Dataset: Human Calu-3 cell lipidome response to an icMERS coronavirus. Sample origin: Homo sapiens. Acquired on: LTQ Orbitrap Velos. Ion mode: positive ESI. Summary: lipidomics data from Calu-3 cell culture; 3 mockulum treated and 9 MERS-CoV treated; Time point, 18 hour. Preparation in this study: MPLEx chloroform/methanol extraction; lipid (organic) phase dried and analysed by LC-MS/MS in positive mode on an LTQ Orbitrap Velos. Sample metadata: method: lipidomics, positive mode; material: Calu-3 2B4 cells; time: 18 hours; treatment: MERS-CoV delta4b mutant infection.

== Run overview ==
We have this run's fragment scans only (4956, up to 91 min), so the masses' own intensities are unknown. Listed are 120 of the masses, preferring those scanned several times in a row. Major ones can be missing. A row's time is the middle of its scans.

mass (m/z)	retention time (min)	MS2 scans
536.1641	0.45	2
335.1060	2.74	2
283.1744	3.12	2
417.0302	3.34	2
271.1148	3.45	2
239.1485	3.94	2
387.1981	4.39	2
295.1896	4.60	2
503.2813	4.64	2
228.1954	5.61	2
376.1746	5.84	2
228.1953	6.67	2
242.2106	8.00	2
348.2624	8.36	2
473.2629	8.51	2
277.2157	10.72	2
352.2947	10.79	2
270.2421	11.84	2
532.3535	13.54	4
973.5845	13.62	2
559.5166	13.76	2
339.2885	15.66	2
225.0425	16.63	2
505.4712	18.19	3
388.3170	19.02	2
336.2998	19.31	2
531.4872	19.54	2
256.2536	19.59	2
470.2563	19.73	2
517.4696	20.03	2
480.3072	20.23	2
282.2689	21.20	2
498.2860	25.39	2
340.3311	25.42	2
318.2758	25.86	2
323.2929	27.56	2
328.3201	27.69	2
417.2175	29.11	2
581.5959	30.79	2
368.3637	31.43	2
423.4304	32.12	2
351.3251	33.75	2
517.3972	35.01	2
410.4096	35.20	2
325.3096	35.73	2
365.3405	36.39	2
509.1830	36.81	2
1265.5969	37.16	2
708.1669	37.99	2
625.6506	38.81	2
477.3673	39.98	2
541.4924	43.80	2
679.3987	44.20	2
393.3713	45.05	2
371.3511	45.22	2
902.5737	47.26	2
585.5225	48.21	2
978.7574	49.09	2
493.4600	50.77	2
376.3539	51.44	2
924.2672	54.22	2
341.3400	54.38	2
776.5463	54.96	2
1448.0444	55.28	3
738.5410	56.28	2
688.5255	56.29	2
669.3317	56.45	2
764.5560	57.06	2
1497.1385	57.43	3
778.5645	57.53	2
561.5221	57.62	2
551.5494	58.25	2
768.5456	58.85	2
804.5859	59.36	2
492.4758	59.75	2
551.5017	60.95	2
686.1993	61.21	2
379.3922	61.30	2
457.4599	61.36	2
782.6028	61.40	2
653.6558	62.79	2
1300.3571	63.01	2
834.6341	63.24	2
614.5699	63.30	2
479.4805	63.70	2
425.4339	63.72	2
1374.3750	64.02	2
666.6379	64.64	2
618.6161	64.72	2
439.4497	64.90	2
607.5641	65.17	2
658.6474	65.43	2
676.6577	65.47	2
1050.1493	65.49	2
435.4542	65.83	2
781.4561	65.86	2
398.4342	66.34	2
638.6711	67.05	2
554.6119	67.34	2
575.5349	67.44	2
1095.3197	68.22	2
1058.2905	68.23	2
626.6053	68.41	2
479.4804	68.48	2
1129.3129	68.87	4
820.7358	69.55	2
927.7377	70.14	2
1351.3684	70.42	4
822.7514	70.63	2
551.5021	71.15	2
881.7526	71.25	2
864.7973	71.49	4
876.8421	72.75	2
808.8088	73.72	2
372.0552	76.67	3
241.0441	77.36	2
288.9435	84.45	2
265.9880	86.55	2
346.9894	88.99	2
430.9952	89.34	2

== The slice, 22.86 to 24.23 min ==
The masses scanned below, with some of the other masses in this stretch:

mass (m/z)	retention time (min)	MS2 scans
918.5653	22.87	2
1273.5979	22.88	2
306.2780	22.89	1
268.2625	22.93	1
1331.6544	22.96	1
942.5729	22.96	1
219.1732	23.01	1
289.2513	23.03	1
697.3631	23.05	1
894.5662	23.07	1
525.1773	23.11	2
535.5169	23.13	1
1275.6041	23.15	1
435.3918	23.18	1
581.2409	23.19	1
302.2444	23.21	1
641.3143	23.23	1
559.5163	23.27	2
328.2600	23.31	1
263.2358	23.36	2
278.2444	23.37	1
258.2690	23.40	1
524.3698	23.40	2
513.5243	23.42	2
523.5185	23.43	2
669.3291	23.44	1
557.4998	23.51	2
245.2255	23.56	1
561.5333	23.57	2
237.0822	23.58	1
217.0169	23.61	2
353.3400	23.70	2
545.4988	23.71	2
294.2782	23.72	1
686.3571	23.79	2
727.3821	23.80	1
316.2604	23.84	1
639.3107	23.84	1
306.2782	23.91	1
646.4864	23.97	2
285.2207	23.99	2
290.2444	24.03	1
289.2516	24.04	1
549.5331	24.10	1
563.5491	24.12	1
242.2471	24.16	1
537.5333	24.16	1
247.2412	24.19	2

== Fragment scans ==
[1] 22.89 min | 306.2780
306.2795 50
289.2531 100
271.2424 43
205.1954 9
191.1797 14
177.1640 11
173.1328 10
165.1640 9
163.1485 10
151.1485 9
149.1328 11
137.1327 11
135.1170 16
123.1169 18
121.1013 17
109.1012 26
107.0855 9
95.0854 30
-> Ion formula C20H36NO+; adduct and structure open. Estimated probability 1.00.
Peak formulas, by exact mass: 306.2795: precursor | 289.2531: C20H33O+ (loss of NH3) | 271.2424: C20H31+ (loss of H2O + NH3) | 205.1954: C15H25+ | 191.1797: C14H23+ | 177.1640: C13H21+ | 165.1640: C12H21+ | 163.1485: C12H19+ | 151.1485: C11H19+ | 149.1328: C11H17+ | 137.1327: C10H17+ | 135.1170: C10H15+ | 123.1169: C9H15+ | 121.1013: C9H13+ | 109.1012: C8H13+ | 107.0855: C8H11+ | 95.0854: C7H11+

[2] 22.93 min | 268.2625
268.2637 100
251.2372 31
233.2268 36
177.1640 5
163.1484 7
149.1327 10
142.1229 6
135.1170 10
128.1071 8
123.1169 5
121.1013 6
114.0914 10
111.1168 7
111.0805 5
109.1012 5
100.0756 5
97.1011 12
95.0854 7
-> A weak lead: FA 17:1 amide, C17H33NO, [M+H]+. Estimated probability 0.55.
Peak formulas, by exact mass: 268.2637: precursor | 251.2372: C17H31O+ (loss of NH3) | 233.2268: C17H29+ (loss of H2O + NH3) | 142.1229: C8H16NO+ | 135.1170: C10H15+ | 128.1071: C7H14NO+ | 123.1169: C9H15+ | 121.1013: C9H13+ | 114.0914: C6H12NO+ | 111.1168: C8H15+ | 111.0805: C7H11O+ | 109.1012: C8H13+ | 100.0756: C5H10NO+ | 97.1011: C7H13+ | 95.0854: C7H11+

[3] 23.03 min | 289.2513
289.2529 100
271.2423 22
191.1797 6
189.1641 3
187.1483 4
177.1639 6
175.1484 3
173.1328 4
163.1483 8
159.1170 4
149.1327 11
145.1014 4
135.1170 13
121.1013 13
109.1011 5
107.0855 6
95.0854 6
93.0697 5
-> Ion C20H33O+, likely [M+H]+ of C20H32O; structure open. Estimated probability 0.79.
Peak formulas, by exact mass: 289.2529: precursor | 271.2423: C20H31+ (loss of H2O) | 191.1797: C14H23+ (loss of C6H10O) | 189.1641: C14H21+ | 187.1483: C14H19+ | 177.1639: C13H21+ | 175.1484: C13H19+ | 173.1328: C13H17+ | 163.1483: C12H19+ | 159.1170: C12H15+ | 149.1327: C11H17+ | 145.1014: C11H13+ | 135.1170: C10H15+ | 121.1013: C9H13+ | 109.1011: C8H13+ | 107.0855: C8H11+ | 95.0854: C7H11+ | 93.0697: C7H9+

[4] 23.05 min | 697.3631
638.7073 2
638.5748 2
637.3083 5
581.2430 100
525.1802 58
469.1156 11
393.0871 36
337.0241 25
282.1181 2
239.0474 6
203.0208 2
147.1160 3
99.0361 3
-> Level 4: C38H45FN8O4 | [M+H]+.
Peak formulas, by exact mass: 581.2430: C31H30FN8O3+ | 525.1802: C27H22FN8O3+ | 469.1156: C23H14FN8O3+

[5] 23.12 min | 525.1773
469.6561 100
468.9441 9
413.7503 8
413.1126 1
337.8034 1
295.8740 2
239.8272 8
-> Best ion formula, uncertain: C29H25F4N2O3+. Much of the strong signal is not assigned to this ion.

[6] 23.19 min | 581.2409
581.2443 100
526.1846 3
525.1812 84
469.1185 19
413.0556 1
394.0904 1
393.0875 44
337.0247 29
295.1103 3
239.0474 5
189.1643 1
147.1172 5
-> Precursor loses C4H8 to 525.1812. Small ions: 147.1172 C11H15+.

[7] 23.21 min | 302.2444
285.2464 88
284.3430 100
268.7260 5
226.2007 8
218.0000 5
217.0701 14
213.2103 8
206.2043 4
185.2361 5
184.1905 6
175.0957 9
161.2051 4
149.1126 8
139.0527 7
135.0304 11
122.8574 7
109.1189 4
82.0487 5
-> Ion formula C18H33NNaO+; adduct and structure open. This ion alone may not settle the call. Much of the strong signal is not assigned to this ion.

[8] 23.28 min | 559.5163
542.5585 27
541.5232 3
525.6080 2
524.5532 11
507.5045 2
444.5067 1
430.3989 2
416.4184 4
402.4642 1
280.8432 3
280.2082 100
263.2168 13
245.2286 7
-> Best ion formula, uncertain: C36H67N2O2+. This scan alone may not settle the call.

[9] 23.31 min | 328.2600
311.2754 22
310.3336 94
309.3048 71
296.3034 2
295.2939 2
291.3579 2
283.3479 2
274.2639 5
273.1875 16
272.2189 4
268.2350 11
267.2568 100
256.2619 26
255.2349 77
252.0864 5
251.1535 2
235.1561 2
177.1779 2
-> Ion formula C20H35NNaO+; adduct and structure open. This ion alone may not settle the call. Much of the strong signal is not assigned to this ion.

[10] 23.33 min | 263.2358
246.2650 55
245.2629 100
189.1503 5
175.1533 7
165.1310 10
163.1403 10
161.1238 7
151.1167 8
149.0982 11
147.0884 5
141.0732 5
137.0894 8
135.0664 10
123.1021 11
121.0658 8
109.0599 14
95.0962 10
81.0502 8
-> Ion formula C18H31O+; adduct and structure open. This scan alone may not settle the call. Much of the strong signal is not assigned to this ion.

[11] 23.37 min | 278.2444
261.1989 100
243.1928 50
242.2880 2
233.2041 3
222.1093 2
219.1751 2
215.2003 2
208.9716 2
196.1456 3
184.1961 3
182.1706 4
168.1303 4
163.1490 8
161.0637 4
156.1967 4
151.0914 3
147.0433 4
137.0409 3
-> Best ion formula, uncertain: C16H33NNaO+. This ion alone may not settle the call. Much of the strong signal is not assigned to this ion.

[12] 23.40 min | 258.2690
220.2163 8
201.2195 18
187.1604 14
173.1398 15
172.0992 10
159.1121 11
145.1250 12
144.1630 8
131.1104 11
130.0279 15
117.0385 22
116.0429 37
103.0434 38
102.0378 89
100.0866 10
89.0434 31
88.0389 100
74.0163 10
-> Not annotated.

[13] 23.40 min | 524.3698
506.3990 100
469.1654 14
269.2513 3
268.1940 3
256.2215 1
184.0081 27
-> Best ion formula, uncertain: C26H55NO7P+. Much of the strong signal is not assigned to this ion.

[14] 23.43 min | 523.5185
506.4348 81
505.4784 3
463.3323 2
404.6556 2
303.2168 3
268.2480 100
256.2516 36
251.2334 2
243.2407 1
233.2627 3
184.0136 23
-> Ion formula C33H67N2O2+; adduct and structure open. This scan alone may not settle the call. Much of the strong signal is not assigned to this ion.

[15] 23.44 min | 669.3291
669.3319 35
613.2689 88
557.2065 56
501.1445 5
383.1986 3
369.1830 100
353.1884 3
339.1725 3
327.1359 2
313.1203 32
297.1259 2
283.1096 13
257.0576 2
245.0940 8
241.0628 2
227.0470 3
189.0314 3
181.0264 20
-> Candidate ion formulas, none certain: C41H46N2NaO5+ 0.14. Precursor loses C4H8 to 613.2689.

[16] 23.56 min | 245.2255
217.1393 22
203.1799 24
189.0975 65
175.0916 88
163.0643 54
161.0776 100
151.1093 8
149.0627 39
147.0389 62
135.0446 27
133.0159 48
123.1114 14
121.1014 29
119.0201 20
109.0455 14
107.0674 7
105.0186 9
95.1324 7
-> Ion formula C18H29+; adduct and structure open. This scan alone may not settle the call. Much of the strong signal is not assigned to this ion.

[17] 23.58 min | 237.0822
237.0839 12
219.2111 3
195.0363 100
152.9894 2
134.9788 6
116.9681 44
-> Reads as inorganic or metal-containing ion. Estimated probability 0.93.

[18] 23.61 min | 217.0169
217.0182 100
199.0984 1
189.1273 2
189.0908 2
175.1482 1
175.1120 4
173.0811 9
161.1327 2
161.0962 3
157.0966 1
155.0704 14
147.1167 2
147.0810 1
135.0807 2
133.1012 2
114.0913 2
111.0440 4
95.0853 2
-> Small ions: 111.0440 C6H7O2+.

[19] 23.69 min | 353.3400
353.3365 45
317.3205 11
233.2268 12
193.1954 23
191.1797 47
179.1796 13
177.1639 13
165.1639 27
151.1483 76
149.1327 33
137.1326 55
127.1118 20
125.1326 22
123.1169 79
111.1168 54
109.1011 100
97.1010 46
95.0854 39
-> Ion C23H45O2+, likely [M+H]+ of C23H44O2; structure open. Estimated probability 0.93.
Peak formulas, by exact mass: 317.3205: C23H41+ (loss of 2 H2O) | 193.1954: C14H25+ | 191.1797: C14H23+ | 179.1796: C13H23+ | 177.1639: C13H21+ | 165.1639: C12H21+ | 151.1483: C11H19+ | 149.1327: C11H17+ | 137.1326: C10H17+ | 127.1118: C8H15O+ | 125.1326: C9H17+ | 123.1169: C9H15+ | 111.1168: C8H15+ | 109.1011: C8H13+ | 97.1010: C7H13+ | 95.0854: C7H11+

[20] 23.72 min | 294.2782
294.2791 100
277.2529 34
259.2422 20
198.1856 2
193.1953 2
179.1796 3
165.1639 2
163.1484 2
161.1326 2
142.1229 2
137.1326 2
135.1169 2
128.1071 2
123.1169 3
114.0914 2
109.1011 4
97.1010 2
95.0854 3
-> Ion formula C19H36NO+; adduct and structure open. Estimated probability 0.95.
Peak formulas, by exact mass: 294.2791: precursor | 277.2529: C19H33O+ (loss of NH3) | 259.2422: C19H31+ (loss of H2O + NH3) | 198.1856: C12H24NO+ (loss of C7H12) | 193.1953: C14H25+ | 179.1796: C13H23+ | 165.1639: C12H21+ | 163.1484: C12H19+ | 161.1326: C12H17+ | 142.1229: C8H16NO+ | 137.1326: C10H17+ | 135.1169: C10H15+ | 128.1071: C7H14NO+ | 123.1169: C9H15+ | 114.0914: C6H12NO+ | 109.1011: C8H13+ | 97.1010: C7H13+ | 95.0854: C7H11+

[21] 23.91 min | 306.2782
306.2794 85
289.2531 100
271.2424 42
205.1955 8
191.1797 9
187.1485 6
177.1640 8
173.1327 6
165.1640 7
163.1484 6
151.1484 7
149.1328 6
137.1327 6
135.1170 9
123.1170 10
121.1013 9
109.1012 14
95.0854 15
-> Ion formula C20H36NO+; adduct and structure open. Estimated probability 1.00.
Peak formulas, by exact mass: 306.2794: precursor | 289.2531: C20H33O+ (loss of NH3) | 271.2424: C20H31+ (loss of H2O + NH3) | 205.1955: C15H25+ | 191.1797: C14H23+ | 177.1640: C13H21+ | 165.1640: C12H21+ | 163.1484: C12H19+ | 151.1484: C11H19+ | 149.1328: C11H17+ | 137.1327: C10H17+ | 135.1170: C10H15+ | 123.1170: C9H15+ | 121.1013: C9H13+ | 109.1012: C8H13+ | 95.0854: C7H11+

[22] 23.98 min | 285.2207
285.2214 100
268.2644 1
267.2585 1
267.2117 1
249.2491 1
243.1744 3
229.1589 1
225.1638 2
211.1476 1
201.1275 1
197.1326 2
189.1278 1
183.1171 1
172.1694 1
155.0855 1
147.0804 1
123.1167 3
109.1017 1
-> Ion formula C20H29O+; adduct and structure open. Estimated probability 1.00. Class: Prenol lipids.
Peak formulas, by exact mass: 285.2214: precursor | 267.2117: C20H27+ (loss of H2O) | 243.1744: C17H23O+ (loss of C3H6) | 229.1589: C16H21O+ (loss of C4H8) | 225.1638: C17H21+ (loss of C3H8O) | 211.1476: C16H19+ (loss of C4H10O) | 201.1275: C14H17O+ (loss of C6H12) | 197.1326: C15H17+ (loss of C5H12O) | 189.1278: C13H17O+ (loss of C7H12) | 183.1171: C14H15+ | 155.0855: C12H11+ | 147.0804: C10H11O+ | 123.1167: C9H15+ | 109.1017: C8H13+

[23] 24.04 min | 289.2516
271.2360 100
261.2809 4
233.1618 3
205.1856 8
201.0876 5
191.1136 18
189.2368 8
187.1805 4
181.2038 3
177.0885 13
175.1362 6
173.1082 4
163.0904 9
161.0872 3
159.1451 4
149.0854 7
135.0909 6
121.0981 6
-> Ion formula C20H33O+; adduct and structure open. This scan alone may not settle the call. Much of the strong signal is not assigned to this ion.

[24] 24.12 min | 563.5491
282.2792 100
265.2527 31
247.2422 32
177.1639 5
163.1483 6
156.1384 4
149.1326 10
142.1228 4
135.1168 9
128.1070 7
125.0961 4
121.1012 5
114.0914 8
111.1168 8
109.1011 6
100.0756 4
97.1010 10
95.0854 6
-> Ion formula C36H71N2O2+; adduct and structure open. Estimated probability 1.00. Class: Fatty Acyls.
Peak formulas, by exact mass: 282.2792: C18H36NO+ | 265.2527: C18H33O+ | 247.2422: C18H31+ | 177.1639: C13H21+ | 163.1483: C12H19+ | 156.1384: C9H18NO+ | 149.1326: C11H17+ | 142.1228: C8H16NO+ | 135.1168: C10H15+ | 128.1070: C7H14NO+ | 125.0961: C8H13O+ | 121.1012: C9H13+ | 114.0914: C6H12NO+ | 111.1168: C8H15+ | 109.1011: C8H13+ | 100.0756: C5H10NO+ | 97.1010: C7H13+ | 95.0854: C7H11+

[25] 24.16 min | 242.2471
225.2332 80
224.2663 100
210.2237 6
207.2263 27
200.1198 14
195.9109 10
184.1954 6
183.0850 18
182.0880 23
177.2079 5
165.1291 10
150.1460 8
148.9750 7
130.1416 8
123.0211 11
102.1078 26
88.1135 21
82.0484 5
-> Best ion formula, uncertain: C15H32NO+. This scan alone may not settle the call. Much of the strong signal is not assigned to this ion.

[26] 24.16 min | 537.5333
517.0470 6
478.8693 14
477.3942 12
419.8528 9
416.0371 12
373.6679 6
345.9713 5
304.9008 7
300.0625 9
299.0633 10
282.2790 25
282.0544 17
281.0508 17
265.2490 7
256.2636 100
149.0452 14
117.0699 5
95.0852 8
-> Best ion formula, uncertain: C34H69N2O2+. Estimated probability 0.61.
Peak formulas, by exact mass: 282.2790: C18H36NO+ | 256.2636: C16H34NO+ | 117.0699: C9H9+ | 95.0852: C7H11+
Possible structures for C34H68N2O2 [M+H]+ (probability): 45% N-[1-(hexadecanoylamino)ethyl]hexadecanamide, CCCCCCCCCCCCCCCC(=O)NC(C)NC(=O)CCCCCCCCCCCCCCC | 55% none of these

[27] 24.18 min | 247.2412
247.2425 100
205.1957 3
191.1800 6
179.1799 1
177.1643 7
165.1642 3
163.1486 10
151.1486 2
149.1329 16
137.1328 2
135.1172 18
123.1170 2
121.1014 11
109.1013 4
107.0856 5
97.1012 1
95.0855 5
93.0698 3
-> Ion formula C18H31+; adduct and structure open. Estimated probability 1.00.
Peak formulas, by exact mass: 247.2425: precursor | 205.1957: C15H25+ (loss of C3H6) | 191.1800: C14H23+ (loss of C4H8) | 179.1799: C13H23+ (loss of C5H8) | 177.1643: C13H21+ (loss of C5H10) | 165.1642: C12H21+ (loss of C6H10) | 163.1486: C12H19+ (loss of C6H12) | 151.1486: C11H19+ (loss of C7H12) | 149.1329: C11H17+ (loss of C7H14) | 137.1328: C10H17+ | 135.1172: C10H15+ | 123.1170: C9H15+ | 121.1014: C9H13+ | 109.1013: C8H13+ | 107.0856: C8H11+ | 97.1012: C7H13+ | 95.0855: C7H11+ | 93.0698: C7H9+

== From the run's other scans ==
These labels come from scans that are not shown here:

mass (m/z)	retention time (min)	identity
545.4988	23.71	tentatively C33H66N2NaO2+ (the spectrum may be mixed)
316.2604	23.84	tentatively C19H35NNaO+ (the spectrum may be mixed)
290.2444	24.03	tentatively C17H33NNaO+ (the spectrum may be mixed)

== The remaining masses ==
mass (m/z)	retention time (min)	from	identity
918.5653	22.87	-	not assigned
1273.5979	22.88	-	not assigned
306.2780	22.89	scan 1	C20H36NO+
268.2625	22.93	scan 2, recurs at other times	tentatively FA 17:1 amide, C17H33NO [M+H]+, usually a lab contaminant (perhaps background, or a peak's tail)
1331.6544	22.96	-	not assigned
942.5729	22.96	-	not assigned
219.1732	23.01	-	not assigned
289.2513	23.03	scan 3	probably C20H32O [M+H]+
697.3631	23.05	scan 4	probably C38H45FN8O4 [M+H]+
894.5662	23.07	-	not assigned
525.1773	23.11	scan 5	tentatively C29H25F4N2O3+ (the spectrum may be mixed)
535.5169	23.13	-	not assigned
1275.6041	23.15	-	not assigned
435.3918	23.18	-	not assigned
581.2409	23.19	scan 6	not assigned
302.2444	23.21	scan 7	probably C18H33NNaO+ (the spectrum may be mixed)
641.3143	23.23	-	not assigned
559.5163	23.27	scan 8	tentatively C36H67N2O2+
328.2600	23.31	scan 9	probably C20H35NNaO+ (the spectrum may be mixed)
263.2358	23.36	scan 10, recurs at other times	probably C18H31O+ (the spectrum may be mixed) (perhaps background, or a peak's tail)
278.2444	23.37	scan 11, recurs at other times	tentatively C16H33NNaO+ (the spectrum may be mixed) (perhaps background, or a peak's tail)
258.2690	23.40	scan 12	not assigned
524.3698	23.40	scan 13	tentatively C26H55NO7P+ (the spectrum may be mixed)
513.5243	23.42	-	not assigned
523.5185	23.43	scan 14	probably C33H67N2O2+ (the spectrum may be mixed)
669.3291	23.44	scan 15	not assigned
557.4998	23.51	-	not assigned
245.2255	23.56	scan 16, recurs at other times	probably C18H29+ (the spectrum may be mixed) (perhaps background, or a peak's tail)
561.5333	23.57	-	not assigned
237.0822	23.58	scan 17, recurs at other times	probably an inorganic or metal-containing ion (perhaps background, or a peak's tail)
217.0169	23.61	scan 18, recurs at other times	not assigned (perhaps background, or a peak's tail)
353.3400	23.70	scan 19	probably C23H44O2 [M+H]+
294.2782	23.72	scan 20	C19H36NO+
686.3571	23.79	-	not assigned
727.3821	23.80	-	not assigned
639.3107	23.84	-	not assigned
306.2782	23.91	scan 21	C20H36NO+
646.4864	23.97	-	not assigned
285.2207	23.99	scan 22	C20H29O+
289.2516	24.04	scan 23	probably C20H33O+ (the spectrum may be mixed)
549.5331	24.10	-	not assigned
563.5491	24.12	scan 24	C36H71N2O2+
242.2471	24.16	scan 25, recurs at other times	tentatively C15H32NO+ (the spectrum may be mixed) (perhaps background, or a peak's tail)
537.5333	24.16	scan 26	tentatively C34H69N2O2+
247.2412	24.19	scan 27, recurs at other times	C18H31+ (perhaps background, or a peak's tail)